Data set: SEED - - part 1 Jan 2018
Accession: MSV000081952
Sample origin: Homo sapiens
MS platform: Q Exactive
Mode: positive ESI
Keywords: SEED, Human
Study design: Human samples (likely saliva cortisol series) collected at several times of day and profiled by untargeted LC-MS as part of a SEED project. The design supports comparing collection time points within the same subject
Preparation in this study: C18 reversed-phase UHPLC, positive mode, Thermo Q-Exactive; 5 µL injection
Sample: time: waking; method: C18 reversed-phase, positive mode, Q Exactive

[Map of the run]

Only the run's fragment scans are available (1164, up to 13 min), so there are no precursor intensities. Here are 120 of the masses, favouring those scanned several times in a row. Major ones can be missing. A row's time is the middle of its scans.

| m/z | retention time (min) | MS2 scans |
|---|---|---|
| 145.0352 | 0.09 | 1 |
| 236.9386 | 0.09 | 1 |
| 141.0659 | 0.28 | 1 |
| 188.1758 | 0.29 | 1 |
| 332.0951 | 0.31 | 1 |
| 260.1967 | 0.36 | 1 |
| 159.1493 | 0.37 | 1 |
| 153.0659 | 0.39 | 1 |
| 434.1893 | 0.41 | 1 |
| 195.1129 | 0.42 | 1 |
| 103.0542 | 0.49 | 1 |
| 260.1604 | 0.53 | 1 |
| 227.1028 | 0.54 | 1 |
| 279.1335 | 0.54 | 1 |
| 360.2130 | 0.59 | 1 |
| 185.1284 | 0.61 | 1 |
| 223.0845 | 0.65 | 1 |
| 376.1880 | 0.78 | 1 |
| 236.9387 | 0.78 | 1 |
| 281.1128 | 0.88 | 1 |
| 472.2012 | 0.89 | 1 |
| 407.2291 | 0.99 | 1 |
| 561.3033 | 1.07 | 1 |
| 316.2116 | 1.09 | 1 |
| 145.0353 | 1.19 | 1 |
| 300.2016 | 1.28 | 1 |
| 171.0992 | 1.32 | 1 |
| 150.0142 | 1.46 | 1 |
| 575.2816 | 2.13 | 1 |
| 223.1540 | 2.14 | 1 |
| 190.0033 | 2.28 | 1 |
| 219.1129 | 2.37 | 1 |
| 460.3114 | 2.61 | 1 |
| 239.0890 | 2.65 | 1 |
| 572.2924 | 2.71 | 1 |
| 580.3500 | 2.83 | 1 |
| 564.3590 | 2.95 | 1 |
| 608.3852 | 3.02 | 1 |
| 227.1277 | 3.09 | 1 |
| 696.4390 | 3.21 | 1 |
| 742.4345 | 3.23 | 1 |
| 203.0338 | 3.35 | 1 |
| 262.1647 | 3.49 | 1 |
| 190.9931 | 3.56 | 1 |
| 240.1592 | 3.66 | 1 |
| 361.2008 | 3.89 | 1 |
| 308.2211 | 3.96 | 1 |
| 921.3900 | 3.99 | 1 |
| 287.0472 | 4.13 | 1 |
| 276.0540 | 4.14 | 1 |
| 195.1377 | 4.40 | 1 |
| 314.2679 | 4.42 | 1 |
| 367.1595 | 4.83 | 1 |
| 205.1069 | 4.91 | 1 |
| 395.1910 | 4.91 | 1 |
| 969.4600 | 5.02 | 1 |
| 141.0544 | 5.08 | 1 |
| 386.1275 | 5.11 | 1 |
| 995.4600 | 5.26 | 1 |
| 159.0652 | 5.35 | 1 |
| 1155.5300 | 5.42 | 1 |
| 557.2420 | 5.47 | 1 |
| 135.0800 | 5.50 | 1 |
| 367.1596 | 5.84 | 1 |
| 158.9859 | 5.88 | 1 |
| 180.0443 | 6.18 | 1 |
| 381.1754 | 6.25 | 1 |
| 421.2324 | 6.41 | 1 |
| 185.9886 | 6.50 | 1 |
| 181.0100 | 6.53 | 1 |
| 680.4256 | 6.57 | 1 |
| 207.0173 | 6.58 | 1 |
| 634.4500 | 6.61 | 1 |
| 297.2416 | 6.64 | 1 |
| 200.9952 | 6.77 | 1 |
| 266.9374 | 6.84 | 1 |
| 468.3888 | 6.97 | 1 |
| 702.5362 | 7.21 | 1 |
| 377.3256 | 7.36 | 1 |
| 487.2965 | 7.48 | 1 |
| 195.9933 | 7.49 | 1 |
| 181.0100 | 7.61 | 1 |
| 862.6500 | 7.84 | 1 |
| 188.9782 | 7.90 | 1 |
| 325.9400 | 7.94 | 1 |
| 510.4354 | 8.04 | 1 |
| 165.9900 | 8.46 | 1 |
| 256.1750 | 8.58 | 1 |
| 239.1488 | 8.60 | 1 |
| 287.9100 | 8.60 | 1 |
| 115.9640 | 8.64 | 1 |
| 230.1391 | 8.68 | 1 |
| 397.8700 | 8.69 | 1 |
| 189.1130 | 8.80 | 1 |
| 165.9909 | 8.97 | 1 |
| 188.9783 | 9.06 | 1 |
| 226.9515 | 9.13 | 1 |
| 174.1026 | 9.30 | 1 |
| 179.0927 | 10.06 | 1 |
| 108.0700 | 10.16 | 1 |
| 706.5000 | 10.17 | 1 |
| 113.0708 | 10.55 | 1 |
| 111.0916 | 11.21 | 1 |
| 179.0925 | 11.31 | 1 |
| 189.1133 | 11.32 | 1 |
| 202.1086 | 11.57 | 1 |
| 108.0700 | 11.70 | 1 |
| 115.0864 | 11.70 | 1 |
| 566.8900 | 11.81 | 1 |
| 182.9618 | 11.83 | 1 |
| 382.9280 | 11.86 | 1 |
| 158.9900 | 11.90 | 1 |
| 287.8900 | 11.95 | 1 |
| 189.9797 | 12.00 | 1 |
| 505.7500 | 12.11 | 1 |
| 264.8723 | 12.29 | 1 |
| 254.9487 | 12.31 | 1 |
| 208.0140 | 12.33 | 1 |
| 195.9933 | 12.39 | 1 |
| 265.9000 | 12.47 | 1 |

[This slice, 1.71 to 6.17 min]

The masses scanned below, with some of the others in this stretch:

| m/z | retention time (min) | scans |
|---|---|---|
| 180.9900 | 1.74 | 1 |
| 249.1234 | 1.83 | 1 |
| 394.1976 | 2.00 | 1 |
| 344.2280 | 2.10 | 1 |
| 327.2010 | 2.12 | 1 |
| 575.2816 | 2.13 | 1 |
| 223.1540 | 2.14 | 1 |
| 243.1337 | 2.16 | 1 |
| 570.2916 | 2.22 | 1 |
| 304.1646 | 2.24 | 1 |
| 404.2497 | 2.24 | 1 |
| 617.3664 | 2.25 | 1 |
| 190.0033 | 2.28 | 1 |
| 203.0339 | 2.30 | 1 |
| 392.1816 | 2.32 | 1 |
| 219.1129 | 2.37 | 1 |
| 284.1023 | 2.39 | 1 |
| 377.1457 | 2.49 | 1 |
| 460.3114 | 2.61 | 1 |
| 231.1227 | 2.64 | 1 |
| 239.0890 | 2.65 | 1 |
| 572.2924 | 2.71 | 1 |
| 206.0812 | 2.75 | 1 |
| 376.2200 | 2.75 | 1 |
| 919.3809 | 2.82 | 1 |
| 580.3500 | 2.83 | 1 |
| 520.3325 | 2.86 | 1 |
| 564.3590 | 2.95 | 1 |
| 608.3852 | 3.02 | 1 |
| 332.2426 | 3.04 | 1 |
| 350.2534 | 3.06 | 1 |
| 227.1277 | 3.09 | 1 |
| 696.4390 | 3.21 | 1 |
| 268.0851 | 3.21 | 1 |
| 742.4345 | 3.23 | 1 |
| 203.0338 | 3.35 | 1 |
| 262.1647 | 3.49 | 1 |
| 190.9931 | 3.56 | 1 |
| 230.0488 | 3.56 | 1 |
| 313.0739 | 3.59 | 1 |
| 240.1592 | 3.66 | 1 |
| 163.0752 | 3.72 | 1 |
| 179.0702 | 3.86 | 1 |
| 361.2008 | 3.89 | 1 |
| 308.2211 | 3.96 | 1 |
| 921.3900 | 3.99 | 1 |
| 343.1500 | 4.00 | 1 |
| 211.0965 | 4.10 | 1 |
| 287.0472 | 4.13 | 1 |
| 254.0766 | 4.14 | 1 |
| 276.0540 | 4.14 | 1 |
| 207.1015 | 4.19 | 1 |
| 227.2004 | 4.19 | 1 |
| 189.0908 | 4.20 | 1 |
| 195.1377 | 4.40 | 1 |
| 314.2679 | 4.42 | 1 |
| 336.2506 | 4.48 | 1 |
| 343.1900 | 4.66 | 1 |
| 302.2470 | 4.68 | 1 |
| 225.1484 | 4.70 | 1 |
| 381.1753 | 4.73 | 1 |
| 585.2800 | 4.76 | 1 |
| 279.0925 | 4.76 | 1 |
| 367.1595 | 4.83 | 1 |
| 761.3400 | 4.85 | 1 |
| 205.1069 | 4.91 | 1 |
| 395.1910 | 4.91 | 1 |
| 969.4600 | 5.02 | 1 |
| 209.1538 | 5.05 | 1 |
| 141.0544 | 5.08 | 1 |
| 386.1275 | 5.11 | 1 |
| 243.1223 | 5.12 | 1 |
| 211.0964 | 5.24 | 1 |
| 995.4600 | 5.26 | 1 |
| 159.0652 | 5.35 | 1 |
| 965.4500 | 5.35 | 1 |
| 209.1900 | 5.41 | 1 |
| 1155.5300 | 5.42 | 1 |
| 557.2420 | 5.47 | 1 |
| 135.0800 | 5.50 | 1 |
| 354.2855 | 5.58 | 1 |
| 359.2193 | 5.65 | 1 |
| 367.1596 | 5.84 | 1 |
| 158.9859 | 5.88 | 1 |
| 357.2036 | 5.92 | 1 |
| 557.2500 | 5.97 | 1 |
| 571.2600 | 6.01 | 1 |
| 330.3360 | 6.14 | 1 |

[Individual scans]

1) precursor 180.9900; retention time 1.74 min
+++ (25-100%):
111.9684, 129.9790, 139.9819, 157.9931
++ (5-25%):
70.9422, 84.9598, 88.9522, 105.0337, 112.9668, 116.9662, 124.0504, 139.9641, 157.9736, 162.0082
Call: Likely inorganic or metal-containing ion. (p = 0.80)

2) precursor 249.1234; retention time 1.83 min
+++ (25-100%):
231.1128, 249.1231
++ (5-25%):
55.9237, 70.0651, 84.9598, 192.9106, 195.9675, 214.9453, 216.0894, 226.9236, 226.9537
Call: Likely formula C13H16N2O3 ([M+H]+, ion C13H17N2O3+).

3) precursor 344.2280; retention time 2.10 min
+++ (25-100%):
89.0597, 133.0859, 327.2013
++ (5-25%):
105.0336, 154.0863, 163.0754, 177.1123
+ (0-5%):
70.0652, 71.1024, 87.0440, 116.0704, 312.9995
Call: Likely heptaethylene glycol, OCCOCCOCCOCCOCCOCCOCCO (C14H30O8, [M+NH4]+). (p = 0.86). Likely class: Organooxygen compounds.
Structure candidates for C14H30O8 [M+NH4]+, most likely first: 0.86 heptaethylene glycol, OCCOCCOCCOCCOCCOCCOCCO; 0.14 something else
Peak formulas, by exact mass: 327.2013 C14H31O8+; 177.1123 C8H17O4+; 163.0754 C10H11O2+; 154.0863 C8H12NO2+; 133.0859 C6H13O3+; 105.0336 C7H5O+; 89.0597 C4H9O2+

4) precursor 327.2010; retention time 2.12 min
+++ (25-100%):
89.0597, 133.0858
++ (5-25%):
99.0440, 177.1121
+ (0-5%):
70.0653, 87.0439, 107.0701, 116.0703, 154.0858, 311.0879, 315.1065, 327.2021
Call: Comes out with scan 3, and together they fit one molecule, C14H30O8, as [M+NH4]+ there and [M+H]+ here. heptaethylene glycol, OCCOCCOCCOCCOCCOCCOCCO; C14H30O8, [M+H]+. No standard was run. (p = 0.99). Likely class: Organooxygen compounds.
Structure candidates for C14H30O8 [M+H]+, most likely first: 0.99 heptaethylene glycol, OCCOCCOCCOCCOCCOCCOCCO; 0.01 something else
Peak formulas, by exact mass: 327.2021 C14H31O8+ precursor; 177.1121 C8H17O4+; 133.0858 C6H13O3+; 99.0440 C5H7O2+; 89.0597 C4H9O2+

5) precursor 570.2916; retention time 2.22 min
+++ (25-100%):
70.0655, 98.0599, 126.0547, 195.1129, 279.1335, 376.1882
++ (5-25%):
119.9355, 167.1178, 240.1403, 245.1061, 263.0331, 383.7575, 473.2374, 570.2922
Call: Likely O=C(O)C(Cc1ccc(O)cc1)NC(=O)C1CCCN1C(=O)C1CCCN1C(=O)C1CCCN1C(=O)C1CCCN1 or a close isomer (C29H39N5O7, [M+H]+). (p = 0.71). Likely class: Polypeptides.
Peak formulas, by exact mass: 570.2922 C29H40N5O7+ precursor; 473.2374 C24H33N4O6+; 279.1335 C14H19N2O4+; 245.1061 C17H13N2+; 195.1129 C10H15N2O2+; 167.1178 C9H15N2O+; 126.0547 C6H8NO2+; 98.0599 C5H8NO+; 70.0655 C4H8N+

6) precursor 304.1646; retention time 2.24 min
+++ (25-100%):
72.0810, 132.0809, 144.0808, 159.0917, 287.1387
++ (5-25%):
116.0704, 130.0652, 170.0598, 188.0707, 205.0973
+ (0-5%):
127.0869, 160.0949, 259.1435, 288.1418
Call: Likely tryptophylvaline, CC(C)C(NC(=O)C(N)Cc1c[nH]c2ccccc12)C(=O)O or a close isomer (C16H21N3O3, [M+H]+). (p = 0.74). Likely class: Carboxylic acids and derivatives.
Peak formulas, by exact mass: 287.1387 C16H19N2O3+; 259.1435 C15H19N2O2+; 205.0973 C11H13N2O2+; 188.0707 C11H10NO2+; 170.0598 C11H8NO+; 159.0917 C10H11N2+; 144.0808 C10H10N+; 132.0809 C9H10N+; 130.0652 C9H8N+; 116.0704 C5H10NO2+; 72.0810 C4H10N+

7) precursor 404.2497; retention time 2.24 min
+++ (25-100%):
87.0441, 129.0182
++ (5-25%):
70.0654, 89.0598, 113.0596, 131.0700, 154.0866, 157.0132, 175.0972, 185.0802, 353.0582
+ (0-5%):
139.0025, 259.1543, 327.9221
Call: Fragments with one fitting formula: 154.0866 C8H12NO2+, 89.0598 C4H9O2+, 87.0441 C4H7O2+, 70.0654 C4H8N+. No formula scored well. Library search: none.

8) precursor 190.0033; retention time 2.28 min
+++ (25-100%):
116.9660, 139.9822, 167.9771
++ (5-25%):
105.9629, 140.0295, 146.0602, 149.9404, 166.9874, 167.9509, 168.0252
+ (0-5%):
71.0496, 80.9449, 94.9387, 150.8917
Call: Likely inorganic or metal-containing ion. (p = 0.80)

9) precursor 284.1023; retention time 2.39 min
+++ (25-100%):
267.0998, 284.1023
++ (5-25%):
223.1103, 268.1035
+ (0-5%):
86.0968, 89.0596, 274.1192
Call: Ion formula probably C15H14N3O3+. (p = 0.75).
Peak formulas, by exact mass: 284.1023 C15H14N3O3+ precursor; 267.0998 C15H13N3O2+•; 223.1103 C14H13N3+•

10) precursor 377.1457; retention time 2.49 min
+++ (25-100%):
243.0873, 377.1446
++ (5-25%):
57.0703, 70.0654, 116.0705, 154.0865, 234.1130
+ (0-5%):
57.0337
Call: [M+H]+ of C17H20N4O6; best candidate, uncertain: Riboflavin, Cc1cc2nc3c(=O)[nH]c(=O)nc-3n(CC(O)C(O)C(O)CO)c2cc1C. (p = 0.66). Likely class: Pteridines and derivatives.
Structure candidates for C17H20N4O6 [M+H]+, most likely first: 0.66 Riboflavin, Cc1cc2nc3c(=O)[nH]c(=O)nc-3n(CC(O)C(O)C(O)CO)c2cc1C; 0.09 Cc1ccc2c(nc3c(=O)[nH]c(=O)nc-3n2CC(O)C(O)C(O)CO)c1C; 0.25 something else
Peak formulas, by exact mass: 377.1446 C17H21N4O6+ precursor; 234.1130 C13H16NO3+; 154.0865 C8H12NO2+; 116.0705 C5H10NO2+; 70.0654 C4H8N+; 57.0703 C4H9+; 57.0337 C3H5O+

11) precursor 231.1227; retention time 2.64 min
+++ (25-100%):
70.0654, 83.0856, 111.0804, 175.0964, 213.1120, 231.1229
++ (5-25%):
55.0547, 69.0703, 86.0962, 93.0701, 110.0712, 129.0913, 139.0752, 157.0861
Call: Mass differences fit H2O to 213.1120, C6H10O5 to 69.0703. Fragments with one fitting formula: 157.0861 C8H13O3+, 129.0913 C7H13O2+, 110.0712 C5H8N3+, 93.0701 C7H9+, 86.0962 C5H12N+, 83.0856 C6H11+, 70.0654 C4H8N+, 69.0703 C5H9+, 55.0547 C4H7+. No formula scored well. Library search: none.

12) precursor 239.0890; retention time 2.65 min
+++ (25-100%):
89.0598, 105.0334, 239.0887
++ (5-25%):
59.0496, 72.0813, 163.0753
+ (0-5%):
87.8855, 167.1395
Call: [M+Na]+ of C10H16O5; best candidate, uncertain: Lactone G (AA-DEG), O=C1CCCCC(=O)OCCOCCO1. This ion alone may not settle the call. (p = 0.58).
Peak formulas, by exact mass: 239.0887 C10H16NaO5+ precursor; 163.0753 C10H11O2+; 105.0334 C7H5O+; 89.0598 C4H9O2+; 59.0496 C3H7O+

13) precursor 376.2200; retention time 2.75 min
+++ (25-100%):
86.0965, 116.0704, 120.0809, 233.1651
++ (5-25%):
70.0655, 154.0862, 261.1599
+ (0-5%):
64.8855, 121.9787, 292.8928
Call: [M+H]+ of C20H29N3O4; a weak lead is Leu-Phe-Pro, CC(C)CC(N)C(=O)NC(Cc1ccccc1)C(=O)N1CCCC1C(=O)O or something close to it. (p = 0.52). Likely class: Carboxylic acids and derivatives.
Structure candidates for C20H29N3O4 [M+H]+, most likely first: 0.25 Leu-Phe-Pro, CC(C)CC(N)C(=O)NC(Cc1ccccc1)C(=O)N1CCCC1C(=O)O; 0.09 Ile-Phe-Pro, CCC(C)C(N)C(=O)NC(Cc1ccccc1)C(=O)N1CCCC1C(=O)O; 0.04 Phe-Leu-Pro, CC(C)CC(NC(=O)C(N)Cc1ccccc1)C(=O)N1CCCC1C(=O)O; 0.04 Phe-Ile-Pro, CCC(C)C(NC(=O)C(N)Cc1ccccc1)C(=O)N1CCCC1C(=O)O; 0.58 something else
Peak formulas, by exact mass: 261.1599 C15H21N2O2+; 233.1651 C14H21N2O+; 154.0862 C8H12NO2+; 120.0809 C8H10N+; 116.0704 C5H10NO2+; 86.0965 C5H12N+; 70.0655 C4H8N+

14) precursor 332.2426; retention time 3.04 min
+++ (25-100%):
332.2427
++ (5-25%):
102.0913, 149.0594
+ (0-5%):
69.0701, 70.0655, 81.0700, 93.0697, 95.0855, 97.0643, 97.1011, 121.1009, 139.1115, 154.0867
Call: Ion formula probably C17H34NO5+. This ion alone may not settle the call. (p = 0.56).
Peak formulas, by exact mass: 332.2427 C17H34NO5+ precursor; 149.0594 C9H9O2+; 139.1115 C9H15O+; 121.1009 C9H13+; 102.0913 C5H12NO+; 97.1011 C7H13+; 97.0643 C6H9O+; 93.0697 C7H9+; 81.0700 C6H9+; 69.0701 C5H9+

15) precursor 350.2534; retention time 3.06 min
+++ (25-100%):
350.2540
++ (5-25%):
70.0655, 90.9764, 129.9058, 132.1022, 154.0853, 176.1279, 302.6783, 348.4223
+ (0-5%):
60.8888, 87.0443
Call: Fragments with one fitting formula: 132.1022 C6H14NO2+, 87.0443 C4H7O2+, 70.0655 C4H8N+. No formula scored well. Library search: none.

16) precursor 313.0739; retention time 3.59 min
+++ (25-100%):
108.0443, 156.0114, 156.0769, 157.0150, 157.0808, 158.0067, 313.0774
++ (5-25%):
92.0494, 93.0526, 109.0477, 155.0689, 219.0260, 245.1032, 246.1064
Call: Fragments with one fitting formula: 92.0494 C6H6N+. No formula scored well. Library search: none.

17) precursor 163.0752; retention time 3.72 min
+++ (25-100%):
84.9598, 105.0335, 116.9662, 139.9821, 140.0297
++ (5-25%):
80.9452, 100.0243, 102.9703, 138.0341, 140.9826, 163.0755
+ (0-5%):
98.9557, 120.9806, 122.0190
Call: Ion formula probably C10H11O2+. Much of the strong signal is not assigned to this ion.

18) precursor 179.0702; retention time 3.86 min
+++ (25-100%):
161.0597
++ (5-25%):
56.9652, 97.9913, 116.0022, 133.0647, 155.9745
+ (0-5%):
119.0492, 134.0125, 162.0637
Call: Ion formula probably C10H11O3+. This spectrum alone may not be enough to confirm it. (p = 0.80).
Structure candidates for C10H10O3 [M+H]+, most likely first: 0.26 4-Methoxycinnamic acid, COc1ccc(C=CC(=O)O)cc1; 0.74 something else
Peak formulas, by exact mass: 161.0597 C10H9O2+; 133.0647 C9H9O+; 119.0492 C8H7O+

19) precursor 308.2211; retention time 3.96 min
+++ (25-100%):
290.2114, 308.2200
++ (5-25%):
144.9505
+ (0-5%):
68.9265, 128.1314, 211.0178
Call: Ion formula probably C18H30NO3+. (p = 0.89).
Structure candidates for C18H29NO3 [M+H]+, most likely first: 0.28 O=C(O)CC1(CN2CC3(CCCCC3)CC2=O)CCCCC1; 0.72 something else
Peak formulas, by exact mass: 308.2200 C18H30NO3+ precursor; 290.2114 C18H28NO2+

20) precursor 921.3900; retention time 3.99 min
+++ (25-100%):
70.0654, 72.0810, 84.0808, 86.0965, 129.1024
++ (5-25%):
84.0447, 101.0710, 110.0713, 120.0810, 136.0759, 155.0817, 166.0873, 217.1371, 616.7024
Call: Fragments with one fitting formula: 136.0759 C8H10NO+, 120.0810 C8H10N+, 101.0710 C4H9N2O+, 86.0965 C5H12N+, 84.0808 C5H10N+, 84.0447 C4H6NO+, 72.0810 C4H10N+, 70.0654 C4H8N+. No formula scored well. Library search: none.

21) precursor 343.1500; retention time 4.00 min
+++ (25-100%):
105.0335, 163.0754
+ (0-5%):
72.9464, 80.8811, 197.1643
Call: Tentative formulas, best first: C15H23N2O7+ 0.38. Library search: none.

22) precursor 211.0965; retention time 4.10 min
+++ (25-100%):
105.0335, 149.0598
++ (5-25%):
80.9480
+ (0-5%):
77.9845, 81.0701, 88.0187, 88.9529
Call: [M+H]+ of C11H14O4; a weak lead is 2-(2-Hydroxyethoxy)ethyl benzoate, O=C(OCCOCCO)c1ccccc1 or something close to it. (p = 0.52). Likely class: Benzene and substituted derivatives.
Structure candidates for C11H14O4 [M+H]+, most likely first: 0.49 2-(2-Hydroxyethoxy)ethyl benzoate, O=C(OCCOCCO)c1ccccc1; 0.51 something else
Peak formulas, by exact mass: 149.0598 C9H9O2+; 105.0335 C7H5O+

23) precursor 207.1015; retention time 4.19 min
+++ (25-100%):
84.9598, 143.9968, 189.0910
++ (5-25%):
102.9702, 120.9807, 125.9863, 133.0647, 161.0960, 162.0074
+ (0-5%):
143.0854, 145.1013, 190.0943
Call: Probably not a sample metabolite as such: calcium adduct ion, CaC6H19N2O3+. (p = 0.75)

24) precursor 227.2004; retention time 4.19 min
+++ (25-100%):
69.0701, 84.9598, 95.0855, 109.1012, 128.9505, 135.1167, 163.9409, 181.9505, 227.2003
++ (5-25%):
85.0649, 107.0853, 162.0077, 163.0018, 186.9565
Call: Fragments with one fitting formula: 109.1012 C8H13+, 95.0855 C7H11+, 69.0701 C5H9+. No formula scored well. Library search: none.

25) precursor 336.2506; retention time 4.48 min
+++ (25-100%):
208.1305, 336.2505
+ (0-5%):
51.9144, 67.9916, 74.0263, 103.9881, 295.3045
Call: [M+Na]+ of C18H35NO3; a weak lead is N-palmitoylglycine, CCCCCCCCCCCCCCCC(=O)NCC(=O)O or something close to it. (p = 0.61).
Peak formulas, by exact mass: 336.2505 C18H35NNaO3+ precursor; 208.1305 C10H19NNaO2+

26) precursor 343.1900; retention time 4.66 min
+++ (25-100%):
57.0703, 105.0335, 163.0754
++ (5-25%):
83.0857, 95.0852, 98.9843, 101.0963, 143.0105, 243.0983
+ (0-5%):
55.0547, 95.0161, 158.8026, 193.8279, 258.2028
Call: Tentative formulas, best first: C21H27O4+ 0.87. Under C21H27O4+: assigned product ions: 163.0754 C10H11O2+, 105.0335 C7H5O+, 101.0963 C6H13O+, 95.0852 C7H11+, 83.0857 C6H11+, 57.0703 C4H9+, 55.0547 C4H7+. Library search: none.

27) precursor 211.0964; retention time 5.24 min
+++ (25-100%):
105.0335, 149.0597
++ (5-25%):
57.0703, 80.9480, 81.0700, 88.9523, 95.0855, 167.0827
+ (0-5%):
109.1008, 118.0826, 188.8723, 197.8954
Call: [M+H]+ of C11H14O4; a weak lead is 2-(2-Hydroxyethoxy)ethyl benzoate, O=C(OCCOCCO)c1ccccc1 or something close to it. (p = 0.52). Likely class: Benzene and substituted derivatives.
Structure candidates for C11H14O4 [M+H]+, most likely first: 0.48 2-(2-Hydroxyethoxy)ethyl benzoate, O=C(OCCOCCO)c1ccccc1; 0.52 something else
Peak formulas, by exact mass: 149.0597 C9H9O2+; 109.1008 C8H13+; 105.0335 C7H5O+; 95.0855 C7H11+; 81.0700 C6H9+; 57.0703 C4H9+

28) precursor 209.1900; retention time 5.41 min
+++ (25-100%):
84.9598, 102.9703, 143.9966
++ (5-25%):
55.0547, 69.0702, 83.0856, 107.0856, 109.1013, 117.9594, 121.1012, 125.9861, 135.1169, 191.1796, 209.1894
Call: Ion formula probably C14H25O+. Much of the strong signal is not assigned to this ion.

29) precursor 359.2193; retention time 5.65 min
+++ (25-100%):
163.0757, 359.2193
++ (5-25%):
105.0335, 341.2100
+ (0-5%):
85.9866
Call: Ion formula probably C20H32NaO4+. This scan alone may not settle the call. (p = 0.85).
Peak formulas, by exact mass: 359.2193 C20H32NaO4+ precursor; 341.2100 C20H30NaO3+; 163.0757 C10H11O2+; 105.0335 C7H5O+

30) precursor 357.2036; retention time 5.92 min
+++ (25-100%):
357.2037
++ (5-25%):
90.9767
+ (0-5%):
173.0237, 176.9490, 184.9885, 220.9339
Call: Ion formula probably C20H30NaO4+.

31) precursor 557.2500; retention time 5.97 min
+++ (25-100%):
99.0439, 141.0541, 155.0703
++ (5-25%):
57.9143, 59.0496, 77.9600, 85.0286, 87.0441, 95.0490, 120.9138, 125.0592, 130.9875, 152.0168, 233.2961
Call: Fragments with one fitting formula: 87.0441 C4H7O2+, 85.0286 C4H5O2+, 59.0496 C3H7O+. No formula scored well. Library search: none.

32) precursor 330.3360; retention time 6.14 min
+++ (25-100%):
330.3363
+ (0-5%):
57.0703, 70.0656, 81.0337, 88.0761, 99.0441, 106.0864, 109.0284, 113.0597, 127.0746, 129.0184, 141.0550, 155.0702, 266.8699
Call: Ion formula probably C20H44NO2+.

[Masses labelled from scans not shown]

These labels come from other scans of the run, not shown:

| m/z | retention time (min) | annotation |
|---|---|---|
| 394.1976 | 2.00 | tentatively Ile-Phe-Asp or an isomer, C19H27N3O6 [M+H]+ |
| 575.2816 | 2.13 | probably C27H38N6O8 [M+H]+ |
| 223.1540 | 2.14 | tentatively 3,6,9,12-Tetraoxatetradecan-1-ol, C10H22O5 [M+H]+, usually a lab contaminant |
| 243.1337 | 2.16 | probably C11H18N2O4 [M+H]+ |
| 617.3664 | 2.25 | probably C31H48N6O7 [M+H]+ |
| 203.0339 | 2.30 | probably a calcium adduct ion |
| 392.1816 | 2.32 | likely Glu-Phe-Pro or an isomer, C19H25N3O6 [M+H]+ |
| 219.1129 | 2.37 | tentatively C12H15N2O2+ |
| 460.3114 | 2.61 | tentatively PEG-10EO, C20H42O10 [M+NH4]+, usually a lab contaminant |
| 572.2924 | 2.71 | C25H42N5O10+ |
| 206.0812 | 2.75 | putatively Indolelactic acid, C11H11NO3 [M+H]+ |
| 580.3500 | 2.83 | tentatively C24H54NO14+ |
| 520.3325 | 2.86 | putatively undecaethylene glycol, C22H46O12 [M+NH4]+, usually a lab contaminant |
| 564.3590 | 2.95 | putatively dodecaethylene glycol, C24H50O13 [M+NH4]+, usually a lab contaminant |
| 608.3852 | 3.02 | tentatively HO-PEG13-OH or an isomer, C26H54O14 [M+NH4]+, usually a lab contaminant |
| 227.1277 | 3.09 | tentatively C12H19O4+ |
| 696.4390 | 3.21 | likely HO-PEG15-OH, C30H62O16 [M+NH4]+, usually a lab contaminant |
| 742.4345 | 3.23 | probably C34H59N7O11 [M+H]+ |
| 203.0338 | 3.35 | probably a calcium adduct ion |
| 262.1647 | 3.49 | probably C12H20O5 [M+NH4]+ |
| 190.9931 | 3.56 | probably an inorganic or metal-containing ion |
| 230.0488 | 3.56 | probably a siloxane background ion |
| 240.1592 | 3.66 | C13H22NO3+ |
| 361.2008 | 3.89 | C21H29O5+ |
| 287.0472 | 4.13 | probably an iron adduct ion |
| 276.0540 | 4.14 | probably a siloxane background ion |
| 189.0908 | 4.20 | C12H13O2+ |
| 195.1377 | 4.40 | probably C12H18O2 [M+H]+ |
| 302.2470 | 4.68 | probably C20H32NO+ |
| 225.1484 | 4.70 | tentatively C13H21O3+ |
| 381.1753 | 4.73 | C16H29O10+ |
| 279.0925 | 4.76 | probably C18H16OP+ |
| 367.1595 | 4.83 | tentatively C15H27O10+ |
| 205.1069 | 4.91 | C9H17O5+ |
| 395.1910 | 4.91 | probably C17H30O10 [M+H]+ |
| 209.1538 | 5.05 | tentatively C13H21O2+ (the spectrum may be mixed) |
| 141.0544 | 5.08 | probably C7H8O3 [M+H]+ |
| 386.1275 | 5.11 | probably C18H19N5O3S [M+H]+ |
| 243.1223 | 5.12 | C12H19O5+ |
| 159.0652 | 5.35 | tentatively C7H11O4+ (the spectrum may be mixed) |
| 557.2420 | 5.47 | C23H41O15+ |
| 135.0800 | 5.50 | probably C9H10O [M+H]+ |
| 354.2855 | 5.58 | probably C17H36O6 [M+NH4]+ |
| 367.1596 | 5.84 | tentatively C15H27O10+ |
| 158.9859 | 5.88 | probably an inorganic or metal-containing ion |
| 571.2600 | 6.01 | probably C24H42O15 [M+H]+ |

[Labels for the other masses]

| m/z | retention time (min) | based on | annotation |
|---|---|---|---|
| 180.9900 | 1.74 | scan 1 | probably an inorganic or metal-containing ion |
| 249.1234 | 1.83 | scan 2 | probably C13H16N2O3 [M+H]+ |
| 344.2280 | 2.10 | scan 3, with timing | probably [M+NH4]+ of the molecule that gives 327.2010 (heptaethylene glycol), usually a lab contaminant |
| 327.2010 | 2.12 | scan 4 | heptaethylene glycol, C14H30O8 [M+H]+, usually a lab contaminant |
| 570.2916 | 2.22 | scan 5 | likely O=C(O)C(Cc1ccc(O)cc1)NC(=O)C1CCCN1C(=O)C1CCCN1C(=O)C1CCCN1C(=O)C1CCCN1 or an isomer, C29H39N5O7 [M+H]+ |
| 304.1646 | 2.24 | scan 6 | likely tryptophylvaline or an isomer, C16H21N3O3 [M+H]+ |
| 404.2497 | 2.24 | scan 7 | unlabelled |
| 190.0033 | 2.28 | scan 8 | probably an inorganic or metal-containing ion |
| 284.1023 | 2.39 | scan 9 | tentatively C15H14N3O3+ |
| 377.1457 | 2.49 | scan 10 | tentatively Riboflavin, C17H20N4O6 [M+H]+ |
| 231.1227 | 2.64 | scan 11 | unlabelled |
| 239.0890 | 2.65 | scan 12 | tentatively Lactone G (AA-DEG), C10H16O5 [M+Na]+, usually a lab contaminant |
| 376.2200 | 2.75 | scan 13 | tentatively Leu-Phe-Pro or an isomer, C20H29N3O4 [M+H]+ |
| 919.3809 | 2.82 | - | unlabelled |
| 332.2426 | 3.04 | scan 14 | tentatively C17H34NO5+ |
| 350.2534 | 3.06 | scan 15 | unlabelled |
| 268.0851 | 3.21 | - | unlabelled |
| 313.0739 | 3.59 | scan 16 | unlabelled |
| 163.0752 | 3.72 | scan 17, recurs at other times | tentatively C10H11O2+ (the spectrum may be mixed) (perhaps background, or a peak's tail) |
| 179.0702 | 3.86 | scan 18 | tentatively C10H11O3+ |
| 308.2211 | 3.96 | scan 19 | tentatively C18H30NO3+ |
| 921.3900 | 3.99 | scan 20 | unlabelled |
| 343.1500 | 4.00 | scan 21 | unlabelled |
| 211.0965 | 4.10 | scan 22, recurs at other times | tentatively 2-(2-Hydroxyethoxy)ethyl benzoate or an isomer, C11H14O4 [M+H]+, usually a lab contaminant (perhaps background, or a peak's tail) |
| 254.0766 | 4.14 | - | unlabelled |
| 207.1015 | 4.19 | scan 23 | probably a calcium adduct ion |
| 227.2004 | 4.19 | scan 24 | unlabelled |
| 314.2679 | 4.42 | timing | probably [M+H]+ of the molecule that gives 336.2506 (tentatively N-palmitoylglycine or an isomer) |
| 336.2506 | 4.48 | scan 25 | tentatively N-palmitoylglycine or an isomer, C18H35NO3 [M+Na]+ |
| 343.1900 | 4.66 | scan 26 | unlabelled |
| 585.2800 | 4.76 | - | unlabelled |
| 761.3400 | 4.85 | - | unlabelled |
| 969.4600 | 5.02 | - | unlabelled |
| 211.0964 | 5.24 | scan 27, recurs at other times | tentatively 2-(2-Hydroxyethoxy)ethyl benzoate or an isomer, C11H14O4 [M+H]+, usually a lab contaminant (perhaps background, or a peak's tail) |
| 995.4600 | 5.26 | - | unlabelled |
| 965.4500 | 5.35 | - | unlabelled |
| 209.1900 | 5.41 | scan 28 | tentatively C14H25O+ (the spectrum may be mixed) |
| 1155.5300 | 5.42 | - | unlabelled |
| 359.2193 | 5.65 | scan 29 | tentatively C20H32NaO4+ |
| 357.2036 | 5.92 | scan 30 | tentatively C20H30NaO4+ |
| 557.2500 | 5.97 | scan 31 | unlabelled |
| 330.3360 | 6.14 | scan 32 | tentatively C20H44NO2+ |

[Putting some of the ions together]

- At 2.12 min, 2 masses probably come from one molecule, heptaethylene glycol (C14H30O8), usually a lab contaminant: 327.2010 [M+H]+ and 344.2280 [M+NH4]+.
- At 4.48 min, 2 masses probably come from one molecule, tentatively N-palmitoylglycine or an isomer (C18H35NO3): 336.2506 [M+Na]+ and 314.2679 [M+H]+.